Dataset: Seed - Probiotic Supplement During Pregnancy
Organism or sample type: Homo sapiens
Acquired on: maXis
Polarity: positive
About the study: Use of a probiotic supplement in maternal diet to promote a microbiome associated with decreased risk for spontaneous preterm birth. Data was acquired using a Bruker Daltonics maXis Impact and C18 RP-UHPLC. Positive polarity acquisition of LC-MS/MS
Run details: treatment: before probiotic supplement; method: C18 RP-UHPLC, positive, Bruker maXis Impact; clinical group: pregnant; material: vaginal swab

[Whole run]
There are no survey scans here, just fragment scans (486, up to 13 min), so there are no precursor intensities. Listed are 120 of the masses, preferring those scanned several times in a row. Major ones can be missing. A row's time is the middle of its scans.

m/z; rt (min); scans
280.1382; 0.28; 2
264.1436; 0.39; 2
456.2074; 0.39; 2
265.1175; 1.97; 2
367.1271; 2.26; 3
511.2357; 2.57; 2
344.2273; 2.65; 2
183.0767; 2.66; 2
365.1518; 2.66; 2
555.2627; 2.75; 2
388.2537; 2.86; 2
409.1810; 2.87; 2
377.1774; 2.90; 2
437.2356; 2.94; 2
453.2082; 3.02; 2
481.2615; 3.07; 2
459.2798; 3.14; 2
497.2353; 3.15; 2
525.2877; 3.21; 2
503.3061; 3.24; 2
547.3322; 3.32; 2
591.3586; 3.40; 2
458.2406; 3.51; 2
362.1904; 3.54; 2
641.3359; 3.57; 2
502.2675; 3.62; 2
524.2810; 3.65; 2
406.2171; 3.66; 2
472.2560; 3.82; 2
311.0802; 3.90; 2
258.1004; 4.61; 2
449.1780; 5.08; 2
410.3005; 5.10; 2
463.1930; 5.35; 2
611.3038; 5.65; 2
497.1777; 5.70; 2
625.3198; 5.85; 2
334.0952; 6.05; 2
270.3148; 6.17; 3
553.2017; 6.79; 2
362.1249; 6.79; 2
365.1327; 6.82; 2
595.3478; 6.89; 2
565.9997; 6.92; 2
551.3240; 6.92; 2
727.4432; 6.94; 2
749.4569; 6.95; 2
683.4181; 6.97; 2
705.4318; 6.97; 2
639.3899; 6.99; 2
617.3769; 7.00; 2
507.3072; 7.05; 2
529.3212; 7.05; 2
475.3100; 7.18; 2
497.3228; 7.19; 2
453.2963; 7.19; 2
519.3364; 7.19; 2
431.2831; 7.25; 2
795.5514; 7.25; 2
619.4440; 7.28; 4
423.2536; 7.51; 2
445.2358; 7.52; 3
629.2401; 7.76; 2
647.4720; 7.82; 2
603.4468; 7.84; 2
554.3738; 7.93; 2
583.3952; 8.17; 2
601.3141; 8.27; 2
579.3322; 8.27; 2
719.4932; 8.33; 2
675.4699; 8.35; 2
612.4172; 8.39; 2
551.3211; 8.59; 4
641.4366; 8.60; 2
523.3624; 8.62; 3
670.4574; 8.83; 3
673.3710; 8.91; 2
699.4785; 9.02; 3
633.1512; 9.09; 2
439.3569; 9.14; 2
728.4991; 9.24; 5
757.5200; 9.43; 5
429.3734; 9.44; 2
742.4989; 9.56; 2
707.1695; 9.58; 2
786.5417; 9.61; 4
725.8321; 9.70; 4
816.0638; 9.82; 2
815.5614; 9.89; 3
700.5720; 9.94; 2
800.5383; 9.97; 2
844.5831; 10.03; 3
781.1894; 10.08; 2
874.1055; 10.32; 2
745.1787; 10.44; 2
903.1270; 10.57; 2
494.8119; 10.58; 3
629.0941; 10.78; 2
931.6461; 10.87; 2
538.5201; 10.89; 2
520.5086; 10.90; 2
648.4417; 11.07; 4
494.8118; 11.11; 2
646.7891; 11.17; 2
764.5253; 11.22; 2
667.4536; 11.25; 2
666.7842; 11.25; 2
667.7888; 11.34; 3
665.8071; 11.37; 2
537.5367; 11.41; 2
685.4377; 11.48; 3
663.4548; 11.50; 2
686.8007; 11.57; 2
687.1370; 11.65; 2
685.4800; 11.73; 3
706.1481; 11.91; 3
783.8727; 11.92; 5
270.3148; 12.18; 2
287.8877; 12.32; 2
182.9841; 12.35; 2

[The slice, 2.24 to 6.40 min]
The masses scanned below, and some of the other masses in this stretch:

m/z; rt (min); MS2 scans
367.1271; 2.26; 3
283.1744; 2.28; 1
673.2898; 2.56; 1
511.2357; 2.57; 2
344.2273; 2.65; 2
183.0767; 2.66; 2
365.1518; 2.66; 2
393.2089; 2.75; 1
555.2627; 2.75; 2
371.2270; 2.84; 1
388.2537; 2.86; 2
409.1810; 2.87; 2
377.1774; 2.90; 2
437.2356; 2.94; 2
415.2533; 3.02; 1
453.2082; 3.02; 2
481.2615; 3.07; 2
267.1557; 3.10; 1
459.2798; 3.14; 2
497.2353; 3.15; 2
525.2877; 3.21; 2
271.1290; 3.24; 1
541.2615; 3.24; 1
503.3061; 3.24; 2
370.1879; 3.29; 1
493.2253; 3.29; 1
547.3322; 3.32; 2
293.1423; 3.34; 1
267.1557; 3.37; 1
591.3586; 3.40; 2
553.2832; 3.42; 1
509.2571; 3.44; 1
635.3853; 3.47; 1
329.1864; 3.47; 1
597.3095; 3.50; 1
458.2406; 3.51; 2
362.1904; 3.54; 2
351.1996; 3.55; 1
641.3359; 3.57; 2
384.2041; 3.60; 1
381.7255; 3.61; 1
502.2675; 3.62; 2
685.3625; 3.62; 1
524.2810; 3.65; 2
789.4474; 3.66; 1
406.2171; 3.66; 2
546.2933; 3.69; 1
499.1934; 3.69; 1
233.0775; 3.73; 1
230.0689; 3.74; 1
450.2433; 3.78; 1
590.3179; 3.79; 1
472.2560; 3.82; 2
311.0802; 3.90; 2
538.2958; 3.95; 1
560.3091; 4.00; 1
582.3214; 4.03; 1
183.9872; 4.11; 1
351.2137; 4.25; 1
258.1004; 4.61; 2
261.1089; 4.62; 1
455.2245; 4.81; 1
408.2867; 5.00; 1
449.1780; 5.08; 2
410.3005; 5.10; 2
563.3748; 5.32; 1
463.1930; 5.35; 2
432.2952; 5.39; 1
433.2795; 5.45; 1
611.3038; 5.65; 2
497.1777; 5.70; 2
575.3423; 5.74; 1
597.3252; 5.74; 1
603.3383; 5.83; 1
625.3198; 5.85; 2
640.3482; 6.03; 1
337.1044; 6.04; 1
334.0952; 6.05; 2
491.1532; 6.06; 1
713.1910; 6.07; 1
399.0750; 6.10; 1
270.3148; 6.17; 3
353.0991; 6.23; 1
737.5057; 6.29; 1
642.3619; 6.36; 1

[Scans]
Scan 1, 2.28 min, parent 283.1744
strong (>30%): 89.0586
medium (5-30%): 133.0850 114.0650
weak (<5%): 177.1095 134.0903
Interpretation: [M+H]+ of C12H26O7, probably Hexaethylene glycol, OCCOCCOCCOCCOCCOCCO. (p = 0.82). Class: Organooxygen compounds.
Assigned peaks:
- 133.0850 C6H13O3+ (*CCOCCOCCO)
- 89.0586 C4H9O2+ (*CCOCCO)
Candidates for C12H26O7 [M+H]+, with the chance of each:
- Hexaethylene glycol, OCCOCCOCCOCCOCCOCCO (0.82)
- none of these (0.18)

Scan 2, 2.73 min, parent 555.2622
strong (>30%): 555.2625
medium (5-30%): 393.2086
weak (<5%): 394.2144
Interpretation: Likely formula C22H44O14 ([M+Na]+, ion C22H44NaO14+). This scan alone may not settle the call. (p = 0.73).
Candidates for C22H44O14 [M+Na]+, with the chance of each:
- OCCOCCOCCOCCOCCOCCOCCOCCOC1OC(CO)C(O)C(O)C1O (in silico) (0.13)
- none of these (0.87)

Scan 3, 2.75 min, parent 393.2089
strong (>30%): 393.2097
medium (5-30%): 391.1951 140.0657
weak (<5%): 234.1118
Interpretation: Best ion formula, uncertain: C16H34NaO9+. This ion alone may not settle the call.

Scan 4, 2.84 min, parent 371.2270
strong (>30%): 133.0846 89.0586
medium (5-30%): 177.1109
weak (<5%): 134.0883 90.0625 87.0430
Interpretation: Octaethylene glycol, OCCOCCOCCOCCOCCOCCOCCOCCO; C16H34O9, [M+H]+. No standard was run. (p = 0.92). Class: Organooxygen compounds.
Assigned peaks:
- 177.1109 C8H17O4+ (*CCOCCOCCOCCO)
- 133.0846 C6H13O3+ (*CCOCCOCCO)
- 89.0586 C4H9O2+ (*CCOCCO)
- 87.0430 C4H7O2+
Candidates for C16H34O9 [M+H]+, with the chance of each:
- Octaethylene glycol, OCCOCCOCCOCCOCCOCCOCCOCCO (0.92)
- none of these (0.08)

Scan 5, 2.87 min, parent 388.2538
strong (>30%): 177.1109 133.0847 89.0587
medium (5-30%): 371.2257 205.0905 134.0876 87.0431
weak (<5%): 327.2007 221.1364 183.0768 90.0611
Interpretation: Appears at about the same time as scan 4, and together they fit one molecule, C16H34O9, as [M+H]+ there and [M+NH4]+ here. [M+NH4]+ of C16H34O9, probably Octaethylene glycol, OCCOCCOCCOCCOCCOCCOCCOCCO. (p = 0.88). Class: Organooxygen compounds.
Assigned peaks:
- 371.2257 C16H35O9+ loss of NH3
- 177.1109 C8H17O4+ (*CCOCCOCCOCCO)
- 133.0847 C6H13O3+ (*CCOCCOCCO)
- 89.0587 C4H9O2+ (*CCOCCO)
- 87.0431 C4H7O2+
Candidates for C16H34O9 [M+NH4]+, with the chance of each:
- Octaethylene glycol, OCCOCCOCCOCCOCCOCCOCCOCCO (0.88)
- none of these (0.12)

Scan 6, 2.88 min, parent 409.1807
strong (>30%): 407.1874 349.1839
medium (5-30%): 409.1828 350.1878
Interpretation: Comes out with scan 4, and together they fit one molecule, C16H34O9, as [M+H]+ there and [M+K]+ here. So this ion is probably C16H34KO9+.

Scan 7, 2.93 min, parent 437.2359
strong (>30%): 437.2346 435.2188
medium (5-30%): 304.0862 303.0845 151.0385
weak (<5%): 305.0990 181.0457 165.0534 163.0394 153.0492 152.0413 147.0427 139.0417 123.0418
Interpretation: Best ion formula, uncertain: C18H38NaO10+. This ion alone may not settle the call.

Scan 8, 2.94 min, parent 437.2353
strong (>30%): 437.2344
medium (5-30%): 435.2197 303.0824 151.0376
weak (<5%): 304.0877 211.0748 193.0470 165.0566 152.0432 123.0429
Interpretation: Ion formula C18H38NaO10+; adduct and structure open. This ion alone may not settle the call.

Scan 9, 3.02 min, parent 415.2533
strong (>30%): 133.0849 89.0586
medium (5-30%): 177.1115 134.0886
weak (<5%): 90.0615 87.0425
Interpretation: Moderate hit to Nonaethylene glycol, OCCOCCOCCOCCOCCOCCOCCOCCOCCO; C18H38O10 as [M+H]+. The formula is firmer than the structure. Belongs to Organooxygen compounds.
Assigned peaks:
- 177.1115 C8H17O4+
- 133.0849 C6H13O3+
- 89.0586 C4H9O2+
- 87.0425 C4H7O2+

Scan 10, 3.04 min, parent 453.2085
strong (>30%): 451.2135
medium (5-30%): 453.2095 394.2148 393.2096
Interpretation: Appears at about the same time as scan 9, and the two masses fit one molecule, C18H38O10, as [M+H]+ there and [M+K]+ here. That would make the ion C18H38KO10+.

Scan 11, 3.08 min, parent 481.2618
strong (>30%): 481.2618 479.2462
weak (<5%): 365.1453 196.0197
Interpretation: Best ion formula, uncertain: C20H42NaO11+. This ion alone may not settle the call.

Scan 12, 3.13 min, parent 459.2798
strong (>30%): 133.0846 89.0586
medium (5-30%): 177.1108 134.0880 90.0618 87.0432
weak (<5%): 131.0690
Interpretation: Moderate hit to decaethylene glycol, O(CCO)CCOCCOCCOCCOCCOCCOCCOCCOCCO; C20H42O11 as [M+H]+. The formula is firmer than the structure. Belongs to Organic oxygen compounds / Organooxygen compounds.
Assigned peaks:
- 177.1108 C8H17O4+
- 133.0846 C6H13O3+
- 131.0690 C6H11O3+
- 89.0586 C4H9O2+
- 87.0432 C4H7O2+

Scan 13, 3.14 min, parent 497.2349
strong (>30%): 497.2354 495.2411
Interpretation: Comes out with scan 12, and together they fit one molecule, C20H42O11, as [M+H]+ there and [M+K]+ here. The ion is then C20H42KO11+.

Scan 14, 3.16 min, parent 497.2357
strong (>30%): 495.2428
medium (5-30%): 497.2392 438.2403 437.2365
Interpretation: Elutes with scan 12, and the two masses fit one molecule, C20H42O11, as [M+H]+ there and [M+K]+ here. So this ion is probably C20H42KO11+.

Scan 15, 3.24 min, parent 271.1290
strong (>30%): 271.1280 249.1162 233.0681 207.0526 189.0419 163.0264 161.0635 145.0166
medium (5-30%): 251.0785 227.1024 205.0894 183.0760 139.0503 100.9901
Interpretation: Reads as calcium adduct ion (CaC9H24N2O3Na+). (p = 0.55)

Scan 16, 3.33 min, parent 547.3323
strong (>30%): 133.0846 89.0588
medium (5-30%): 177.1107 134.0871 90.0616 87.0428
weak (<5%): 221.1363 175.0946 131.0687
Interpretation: [M+H]+ of C24H50O13, probably dodecaethylene glycol, OCCOCCOCCOCCOCCOCCOCCOCCOCCOCCOCCOCCO. (p = 0.83). Class: Organooxygen compounds.
Assigned peaks:
- 177.1107 C8H17O4+ (*CCOCCOCCOCCO)
- 133.0846 C6H13O3+ (*CCOCCOCCO)
- 131.0687 C6H11O3+
- 89.0588 C4H9O2+ (*CCOCCO)
- 87.0428 C4H7O2+
Candidates for C24H50O13 [M+H]+, with the chance of each:
- dodecaethylene glycol, OCCOCCOCCOCCOCCOCCOCCOCCOCCOCCOCCOCCO (0.83)
- none of these (0.17)

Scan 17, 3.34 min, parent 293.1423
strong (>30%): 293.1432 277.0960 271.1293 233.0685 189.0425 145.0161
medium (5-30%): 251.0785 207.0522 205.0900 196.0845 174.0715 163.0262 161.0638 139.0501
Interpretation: Reads as calcium adduct ion (CaC15H25O3+). (p = 0.55)

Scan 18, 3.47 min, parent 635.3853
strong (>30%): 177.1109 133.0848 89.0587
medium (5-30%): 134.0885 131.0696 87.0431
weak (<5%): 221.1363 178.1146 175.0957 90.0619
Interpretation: [M+H]+ of C28H58O15, probably HO-PEG14-OH, OCCOCCOCCOCCOCCOCCOCCOCCOCCOCCOCCOCCOCCOCCO. (p = 0.82). Class: Organooxygen compounds.
Assigned peaks:
- 221.1363 C10H21O5+ (*CCOCCOCCOCCOCCO)
- 177.1109 C8H17O4+ (*CCOCCOCCOCCO)
- 175.0957 C8H15O4+
- 133.0848 C6H13O3+ (*CCOCCOCCO)
- 131.0696 C6H11O3+
- 89.0587 C4H9O2+ (*CCOCCO)
- 87.0431 C4H7O2+
Candidates for C28H58O15 [M+H]+, with the chance of each:
- HO-PEG14-OH, OCCOCCOCCOCCOCCOCCOCCOCCOCCOCCOCCOCCOCCOCCO (0.82)
- none of these (0.18)

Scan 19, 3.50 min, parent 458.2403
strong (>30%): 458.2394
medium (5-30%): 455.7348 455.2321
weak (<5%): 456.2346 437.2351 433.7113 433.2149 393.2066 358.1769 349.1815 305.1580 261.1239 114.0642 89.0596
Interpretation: Low-mass fragments fit 114.0642 C4H8N3O+, 89.0596 C4H9O2+. No confident formula. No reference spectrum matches.

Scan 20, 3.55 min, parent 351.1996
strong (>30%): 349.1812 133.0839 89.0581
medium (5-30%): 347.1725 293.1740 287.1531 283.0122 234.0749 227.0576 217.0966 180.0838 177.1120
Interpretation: Best ion formula, uncertain: C16H31O8+. (p = 0.69).
Assigned peaks:
- 177.1120 C8H17O4+ loss of C8H14O4
- 133.0839 C6H13O3+
- 89.0581 C4H9O2+

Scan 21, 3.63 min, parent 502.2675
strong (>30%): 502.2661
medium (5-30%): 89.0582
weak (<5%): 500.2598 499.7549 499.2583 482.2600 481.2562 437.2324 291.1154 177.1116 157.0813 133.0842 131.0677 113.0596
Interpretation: Losses from the precursor: HF to 482.2600. Low-mass fragments fit 113.0596 C6H9O2+, 89.0582 C4H9O2+. No confident formula. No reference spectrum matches.

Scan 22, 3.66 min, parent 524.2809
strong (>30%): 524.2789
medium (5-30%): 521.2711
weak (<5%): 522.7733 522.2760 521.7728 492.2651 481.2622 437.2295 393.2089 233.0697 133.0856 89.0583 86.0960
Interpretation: Low-mass fragments fit 133.0856 C6H13O3+, 89.0583 C4H9O2+, 86.0960 C5H12N+. No confident formula. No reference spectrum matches.

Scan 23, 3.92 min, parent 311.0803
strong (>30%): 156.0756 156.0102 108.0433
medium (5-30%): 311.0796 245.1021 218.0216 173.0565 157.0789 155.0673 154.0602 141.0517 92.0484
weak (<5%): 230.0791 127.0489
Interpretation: [M+H]+ of C12H14N4O4S, probably Sulfadimethoxine, COc1cc(NS(=O)(=O)c2ccc(N)cc2)nc(OC)n1. (p = 0.79). Class: Benzene and substituted derivatives.
Assigned peaks:
- 311.0796 C12H15N4O4S+ (precursor)
- 245.1021 C12H13N4O2+ loss of H2O2S
- 218.0216 C6H8N3O4S+ (*S(=O)(=O)Nc1cc(OC)nc(OC)n1)
- 173.0565 C9H7N3O+•
- 156.0756 C6H10N3O2+ (*Nc1cc(OC)nc(OC)n1)
- 156.0102 C6H6NO2S+ (*S(=O)(=O)c1ccc(N)cc1)
- 154.0602 C6H8N3O2+ (*Nc1cc(OC)nc(OC)n1)
- 108.0433 C6H6NO+
- 92.0484 C6H6N+ (*c1ccc(N)cc1)
Candidates for C12H14N4O4S [M+H]+, with the chance of each:
- Sulfadimethoxine, COc1cc(NS(=O)(=O)c2ccc(N)cc2)nc(OC)n1 (0.79)
- sulphamoprine, COc1cc(OC)nc(NS(=O)(=O)c2ccc(N)cc2)n1 (0.09)
- Sulfadoxine, COc1ncnc(NS(=O)(=O)c2ccc(N)cc2)c1OC (0.05)
- none of these (0.07)

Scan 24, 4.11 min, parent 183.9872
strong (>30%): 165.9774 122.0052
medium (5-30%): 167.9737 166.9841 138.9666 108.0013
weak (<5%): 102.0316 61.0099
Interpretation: [M+H]+ of C7H5NOS2; best candidate, uncertain: 2-hydroxysulfanyl-1,3-benzothiazole, OSc1nc2ccccc2s1. (p = 0.60).
Assigned peaks:
- 166.9841 C7H5NS2+•
- 165.9774 C7H4NS2+ loss of H2O
- 122.0052 C6H4NS+ loss of CH2OS
- 108.0013 C6H4S+•
Candidates for C7H5NOS2 [M+H]+, with the chance of each:
- 2-hydroxysulfanyl-1,3-benzothiazole, OSc1nc2ccccc2s1 (0.60)
- none of these (0.40)

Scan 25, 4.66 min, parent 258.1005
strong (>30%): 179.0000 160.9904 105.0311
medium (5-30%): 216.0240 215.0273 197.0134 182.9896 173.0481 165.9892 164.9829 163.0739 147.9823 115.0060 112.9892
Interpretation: Likely metal adduct ion. (p = 0.55)

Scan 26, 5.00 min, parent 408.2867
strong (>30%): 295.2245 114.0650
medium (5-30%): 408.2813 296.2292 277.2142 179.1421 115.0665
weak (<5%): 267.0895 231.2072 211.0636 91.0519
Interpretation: Ranked ion formulas (unconfirmed): C22H38N3O4+ 0.09. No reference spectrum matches.

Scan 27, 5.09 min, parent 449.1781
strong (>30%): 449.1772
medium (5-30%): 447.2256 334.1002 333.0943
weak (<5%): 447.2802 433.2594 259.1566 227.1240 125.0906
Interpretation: Best ion formula, uncertain: C21H30NaO9+. This scan alone may not settle the call.

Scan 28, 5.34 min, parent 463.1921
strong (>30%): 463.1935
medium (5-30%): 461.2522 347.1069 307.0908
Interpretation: Likely formula C22H32O9 ([M+Na]+, ion C22H32NaO9+). This scan alone may not settle the call. (p = 0.82).
Assigned peaks:
- 463.1935 C22H32NaO9+ (precursor)
- 347.1069 C16H20NaO7+ loss of C6H12O2

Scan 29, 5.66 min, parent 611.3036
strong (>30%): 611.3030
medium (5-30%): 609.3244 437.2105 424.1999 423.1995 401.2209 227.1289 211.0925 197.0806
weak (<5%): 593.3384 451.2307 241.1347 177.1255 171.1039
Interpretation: Best ion formula, uncertain: C29H48NaO12+.
Assigned peaks:
- 611.3030 C29H48NaO12+ (precursor)
- 451.2307 C24H35O8+
- 423.1995 C22H31O8+
- 211.0925 C9H16NaO4+
- 197.0806 C10H13O4+
- 177.1255 C12H17O+

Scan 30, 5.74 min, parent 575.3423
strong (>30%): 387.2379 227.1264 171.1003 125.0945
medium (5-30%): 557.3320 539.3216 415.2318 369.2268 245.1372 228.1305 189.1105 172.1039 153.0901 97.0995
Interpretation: Best ion formula, uncertain: C29H51O11+.
Assigned peaks:
- 415.2318 C21H35O8+ loss of C8H16O3
- 369.2268 C20H33O6+
- 245.1372 C12H21O5+
- 227.1264 C12H19O4+
- 189.1105 C9H17O4+
- 171.1003 C9H15O3+
- 153.0901 C9H13O2+
- 125.0945 C8H13O+
- 97.0995 C7H13+

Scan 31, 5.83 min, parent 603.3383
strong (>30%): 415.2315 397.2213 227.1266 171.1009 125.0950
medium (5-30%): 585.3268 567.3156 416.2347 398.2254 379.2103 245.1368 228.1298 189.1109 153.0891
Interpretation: Best ion formula, uncertain: C30H51O12+.
Assigned peaks:
- 567.3156 C30H47O10+ loss of 2 H2O
- 415.2315 C21H35O8+ loss of C9H16O4
- 397.2213 C21H33O7+
- 379.2103 C21H31O6+
- 245.1368 C12H21O5+
- 227.1266 C12H19O4+
- 189.1109 C9H17O4+
- 171.1009 C9H15O3+
- 153.0891 C9H13O2+
- 125.0950 C8H13O+

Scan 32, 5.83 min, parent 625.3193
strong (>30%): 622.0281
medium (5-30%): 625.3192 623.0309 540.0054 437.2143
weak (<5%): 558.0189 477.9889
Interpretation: Ion formula C30H50NaO12+; adduct and structure open. This ion alone may not settle the call. Some main peaks are unassigned, so the spectrum may be mixed.

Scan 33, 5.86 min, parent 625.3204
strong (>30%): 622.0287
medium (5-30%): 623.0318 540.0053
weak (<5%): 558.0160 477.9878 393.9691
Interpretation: Ion formula C30H50NaO12+; adduct and structure open. This ion alone may not settle the call. Some main peaks are unassigned, so the spectrum may be mixed.

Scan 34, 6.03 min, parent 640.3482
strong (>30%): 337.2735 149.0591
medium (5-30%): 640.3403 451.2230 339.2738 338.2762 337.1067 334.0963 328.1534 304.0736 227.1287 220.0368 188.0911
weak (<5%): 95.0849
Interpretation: Best ion formula, uncertain: C29H55NO12P+. This scan alone may not settle the call. (p = 0.57).
Assigned peaks:
- 640.3403 C29H55NO12P+ (precursor)
- 328.1534 C19H22NO4+
- 188.0911 C8H14NO4+
- 149.0591 C9H9O2+
- 95.0849 C7H11+
Candidates for C29H54NO12P [M+H]+, with the chance of each:
- CCCCCC=CCC=CCCCCCCCC(=O)OC(CO)COP(=O)(O)OCCNCC1(O)OCC(O)C(O)C1O (0.10)
- CCCCCC=CCC=CCCCCCCCC(=O)OCC(O)COP(=O)(O)OCCNCC1(O)OCC(O)C(O)C1O (0.10)
- none of these (0.80)

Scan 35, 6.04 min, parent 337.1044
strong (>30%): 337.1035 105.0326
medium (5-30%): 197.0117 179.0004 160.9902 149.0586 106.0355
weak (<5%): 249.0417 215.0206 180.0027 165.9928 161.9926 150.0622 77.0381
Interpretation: [M+Na]+ of C18H18O5, probably Diethylene glycol dibenzoate, O=C(OCCOCCOC(=O)c1ccccc1)c1ccccc1. (p = 0.86). Class: Benzene and substituted derivatives.
Assigned peaks:
- 337.1035 C18H18NaO5+ (precursor)
- 149.0586 C9H9O2+ (*CCOC(=O)c1ccccc1)
- 105.0326 C7H5O+ benzoyl
- 77.0381 C6H5+ phenyl
Candidates for C18H18O5 [M+Na]+, with the chance of each:
- Diethylene glycol dibenzoate, O=C(OCCOCCOC(=O)c1ccccc1)c1ccccc1 (0.86)
- none of these (0.14)

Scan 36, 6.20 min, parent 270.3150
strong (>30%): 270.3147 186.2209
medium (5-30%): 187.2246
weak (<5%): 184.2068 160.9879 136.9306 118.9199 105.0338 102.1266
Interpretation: Ion formula C18H40N+; adduct and structure open. (p = 0.98). Class: Organonitrogen compounds. This scan alone may not settle the call.
Assigned peaks:
- 270.3147 C18H40N+ (precursor)
- 186.2209 C12H28N+ loss of C6H12
- 102.1266 C6H16N+ loss of C12H24

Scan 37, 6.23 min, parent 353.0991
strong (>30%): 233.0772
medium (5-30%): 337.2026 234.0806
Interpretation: Likely formula C18H18O6 ([M+Na]+, ion C18H18NaO6+). (p = 0.74).
Assigned peaks:
- 233.0772 C11H14NaO4+ loss of C7H4O2
Candidates for C18H18O6 [M+Na]+, with the chance of each:
- 4-(2-hydroxybenzoyl)oxybutyl 2-hydroxybenzoate, O=C(OCCCCOC(=O)c1ccccc1O)c1ccccc1O (in silico) (0.07)
- 3-(2-hydroxybenzoyl)oxybutyl 2-hydroxybenzoate, CC(CCOC(=O)c1ccccc1O)OC(=O)c1ccccc1O (0.05)
- none of these (0.88)

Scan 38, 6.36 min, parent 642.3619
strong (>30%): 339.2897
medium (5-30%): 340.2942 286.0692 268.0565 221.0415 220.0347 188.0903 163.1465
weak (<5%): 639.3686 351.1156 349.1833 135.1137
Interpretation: Low-mass fragments fit 163.1465 C12H19+. Ranked ion formulas (unconfirmed): C36H52NO9+ 0.13. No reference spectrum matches.

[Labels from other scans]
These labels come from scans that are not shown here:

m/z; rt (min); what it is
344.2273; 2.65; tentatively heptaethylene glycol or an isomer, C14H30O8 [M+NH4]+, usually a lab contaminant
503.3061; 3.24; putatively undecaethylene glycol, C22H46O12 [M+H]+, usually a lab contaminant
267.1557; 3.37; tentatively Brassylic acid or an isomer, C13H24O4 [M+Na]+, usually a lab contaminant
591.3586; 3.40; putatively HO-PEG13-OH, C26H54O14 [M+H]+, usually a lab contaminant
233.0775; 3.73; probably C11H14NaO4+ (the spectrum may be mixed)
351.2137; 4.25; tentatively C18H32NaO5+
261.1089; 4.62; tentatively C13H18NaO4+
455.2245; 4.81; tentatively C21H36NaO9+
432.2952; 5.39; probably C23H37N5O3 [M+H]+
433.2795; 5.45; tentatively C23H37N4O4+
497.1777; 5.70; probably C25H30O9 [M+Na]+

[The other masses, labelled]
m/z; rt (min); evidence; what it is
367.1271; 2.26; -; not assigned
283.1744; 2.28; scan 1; likely Hexaethylene glycol, C12H26O7 [M+H]+, usually a lab contaminant
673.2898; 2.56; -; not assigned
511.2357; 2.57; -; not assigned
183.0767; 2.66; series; probably a PEG-type polymer or detergent, one of a series 44.026 Da apart in neutral mass
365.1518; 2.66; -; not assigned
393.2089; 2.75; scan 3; tentatively C16H34NaO9+
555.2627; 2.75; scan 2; probably C22H44O14 [M+Na]+
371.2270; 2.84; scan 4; Octaethylene glycol, C16H34O9 [M+H]+, usually a lab contaminant
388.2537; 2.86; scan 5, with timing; probably [M+NH4]+ of the molecule that gives 371.2270 (Octaethylene glycol), usually a lab contaminant
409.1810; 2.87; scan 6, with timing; probably [M+K]+ of the molecule that gives 371.2270 (Octaethylene glycol), usually a lab contaminant
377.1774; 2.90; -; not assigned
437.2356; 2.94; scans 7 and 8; tentatively C18H38NaO10+
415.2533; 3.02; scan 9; tentatively Nonaethylene glycol or an isomer, C18H38O10 [M+H]+, usually a lab contaminant
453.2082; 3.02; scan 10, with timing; probably [M+K]+ of the molecule that gives 415.2533 (tentatively Nonaethylene glycol or an isomer), usually a lab contaminant
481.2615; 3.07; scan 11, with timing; probably [M+Na]+ of the molecule that gives 459.2798 (tentatively decaethylene glycol or an isomer), usually a lab contaminant
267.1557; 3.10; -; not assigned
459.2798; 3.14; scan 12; tentatively decaethylene glycol or an isomer, C20H42O11 [M+H]+, usually a lab contaminant
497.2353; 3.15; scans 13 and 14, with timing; probably [M+K]+ of the molecule that gives 459.2798 (tentatively decaethylene glycol or an isomer), usually a lab contaminant
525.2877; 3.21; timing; probably [M+Na]+ of the molecule that gives 503.3061 (putatively undecaethylene glycol), usually a lab contaminant
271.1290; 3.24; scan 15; probably a calcium adduct ion, in a PEG-type series, so probably a contaminant
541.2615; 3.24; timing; probably [M+K]+ of the molecule that gives 503.3061 (putatively undecaethylene glycol), usually a lab contaminant
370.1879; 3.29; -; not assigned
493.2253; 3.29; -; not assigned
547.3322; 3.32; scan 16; likely dodecaethylene glycol, C24H50O13 [M+H]+, usually a lab contaminant
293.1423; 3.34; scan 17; probably a calcium adduct ion, in a PEG-type series, so probably a contaminant
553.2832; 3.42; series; probably a PEG-type polymer or detergent, one of a series 44.026 Da apart in neutral mass
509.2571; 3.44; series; probably a PEG-type polymer or detergent, one of a series 44.026 Da apart in neutral mass
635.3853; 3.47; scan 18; likely HO-PEG14-OH, C28H58O15 [M+H]+, usually a lab contaminant
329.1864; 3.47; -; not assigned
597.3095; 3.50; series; probably a PEG-type polymer or detergent, one of a series 44.026 Da apart in neutral mass
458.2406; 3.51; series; probably a PEG-type polymer or detergent, one of a series 44.026 Da apart in neutral mass
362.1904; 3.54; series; probably a PEG-type polymer or detergent, one of a series 44.026 Da apart in neutral mass
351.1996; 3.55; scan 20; tentatively C16H31O8+
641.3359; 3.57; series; probably a PEG-type polymer or detergent, one of a series 44.026 Da apart in neutral mass
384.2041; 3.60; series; probably a PEG-type polymer or detergent, one of a series 44.026 Da apart in neutral mass
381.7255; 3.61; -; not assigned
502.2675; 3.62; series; probably a PEG-type polymer or detergent, one of a series 44.026 Da apart in neutral mass
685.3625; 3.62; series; probably a PEG-type polymer or detergent, one of a series 44.026 Da apart in neutral mass
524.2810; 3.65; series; probably a PEG-type polymer or detergent, one of a series 44.026 Da apart in neutral mass
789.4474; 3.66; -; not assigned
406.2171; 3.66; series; probably a PEG-type polymer or detergent, one of a series 44.026 Da apart in neutral mass
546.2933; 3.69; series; probably a PEG-type polymer or detergent, one of a series 44.026 Da apart in neutral mass
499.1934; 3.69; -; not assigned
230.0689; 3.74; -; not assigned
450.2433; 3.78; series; probably a PEG-type polymer or detergent, one of a series 44.026 Da apart in neutral mass
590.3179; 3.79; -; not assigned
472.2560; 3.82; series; probably a PEG-type polymer or detergent, one of a series 44.026 Da apart in neutral mass
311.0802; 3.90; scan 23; likely Sulfadimethoxine, C12H14N4O4S [M+H]+, often an added standard
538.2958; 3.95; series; probably a PEG-type polymer or detergent, one of a series 44.026 Da apart in neutral mass
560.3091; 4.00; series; probably a PEG-type polymer or detergent, one of a series 44.026 Da apart in neutral mass
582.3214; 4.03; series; probably a PEG-type polymer or detergent, one of a series 44.026 Da apart in neutral mass
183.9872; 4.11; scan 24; tentatively 2-hydroxysulfanyl-1,3-benzothiazole, C7H5NOS2 [M+H]+, usually a lab contaminant
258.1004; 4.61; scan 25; probably a metal adduct ion
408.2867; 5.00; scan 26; not assigned
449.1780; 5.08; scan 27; tentatively C21H30NaO9+
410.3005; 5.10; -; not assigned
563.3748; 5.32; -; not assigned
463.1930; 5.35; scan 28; probably C22H32O9 [M+Na]+
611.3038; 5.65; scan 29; tentatively C29H48NaO12+
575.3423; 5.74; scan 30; tentatively C29H51O11+
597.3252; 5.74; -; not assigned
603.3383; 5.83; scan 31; tentatively C30H51O12+
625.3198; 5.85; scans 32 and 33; probably C30H50NaO12+ (the spectrum may be mixed)
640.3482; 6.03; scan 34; tentatively C29H55NO12P+
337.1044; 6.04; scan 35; likely Diethylene glycol dibenzoate, C18H18O5 [M+Na]+, usually a lab contaminant
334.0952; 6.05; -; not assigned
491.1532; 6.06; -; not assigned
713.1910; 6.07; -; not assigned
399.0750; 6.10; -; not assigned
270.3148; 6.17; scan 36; probably C18H40N+
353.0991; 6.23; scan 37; probably C18H18O6 [M+Na]+
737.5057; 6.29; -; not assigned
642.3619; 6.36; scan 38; not assigned

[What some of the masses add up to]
- At 2.84 min, 3 masses probably come from one molecule, Octaethylene glycol (C16H34O9), usually a lab contaminant: 371.2270 [M+H]+, 388.2537 [M+NH4]+ and 409.1810 [M+K]+.
- At 3.02 min, 2 masses probably come from one molecule, tentatively Nonaethylene glycol or an isomer (C18H38O10), usually a lab contaminant: 415.2533 [M+H]+ and 453.2082 [M+K]+.
- At 3.14 min, 3 masses probably come from one molecule, tentatively decaethylene glycol or an isomer (C20H42O11), usually a lab contaminant: 459.2798 [M+H]+, 481.2615 [M+Na]+ and 497.2353 [M+K]+.
- At 3.24 min, 3 masses probably come from one molecule, putatively undecaethylene glycol (C22H46O12), usually a lab contaminant: 503.3061 [M+H]+, 525.2877 [M+Na]+ and 541.2615 [M+K]+.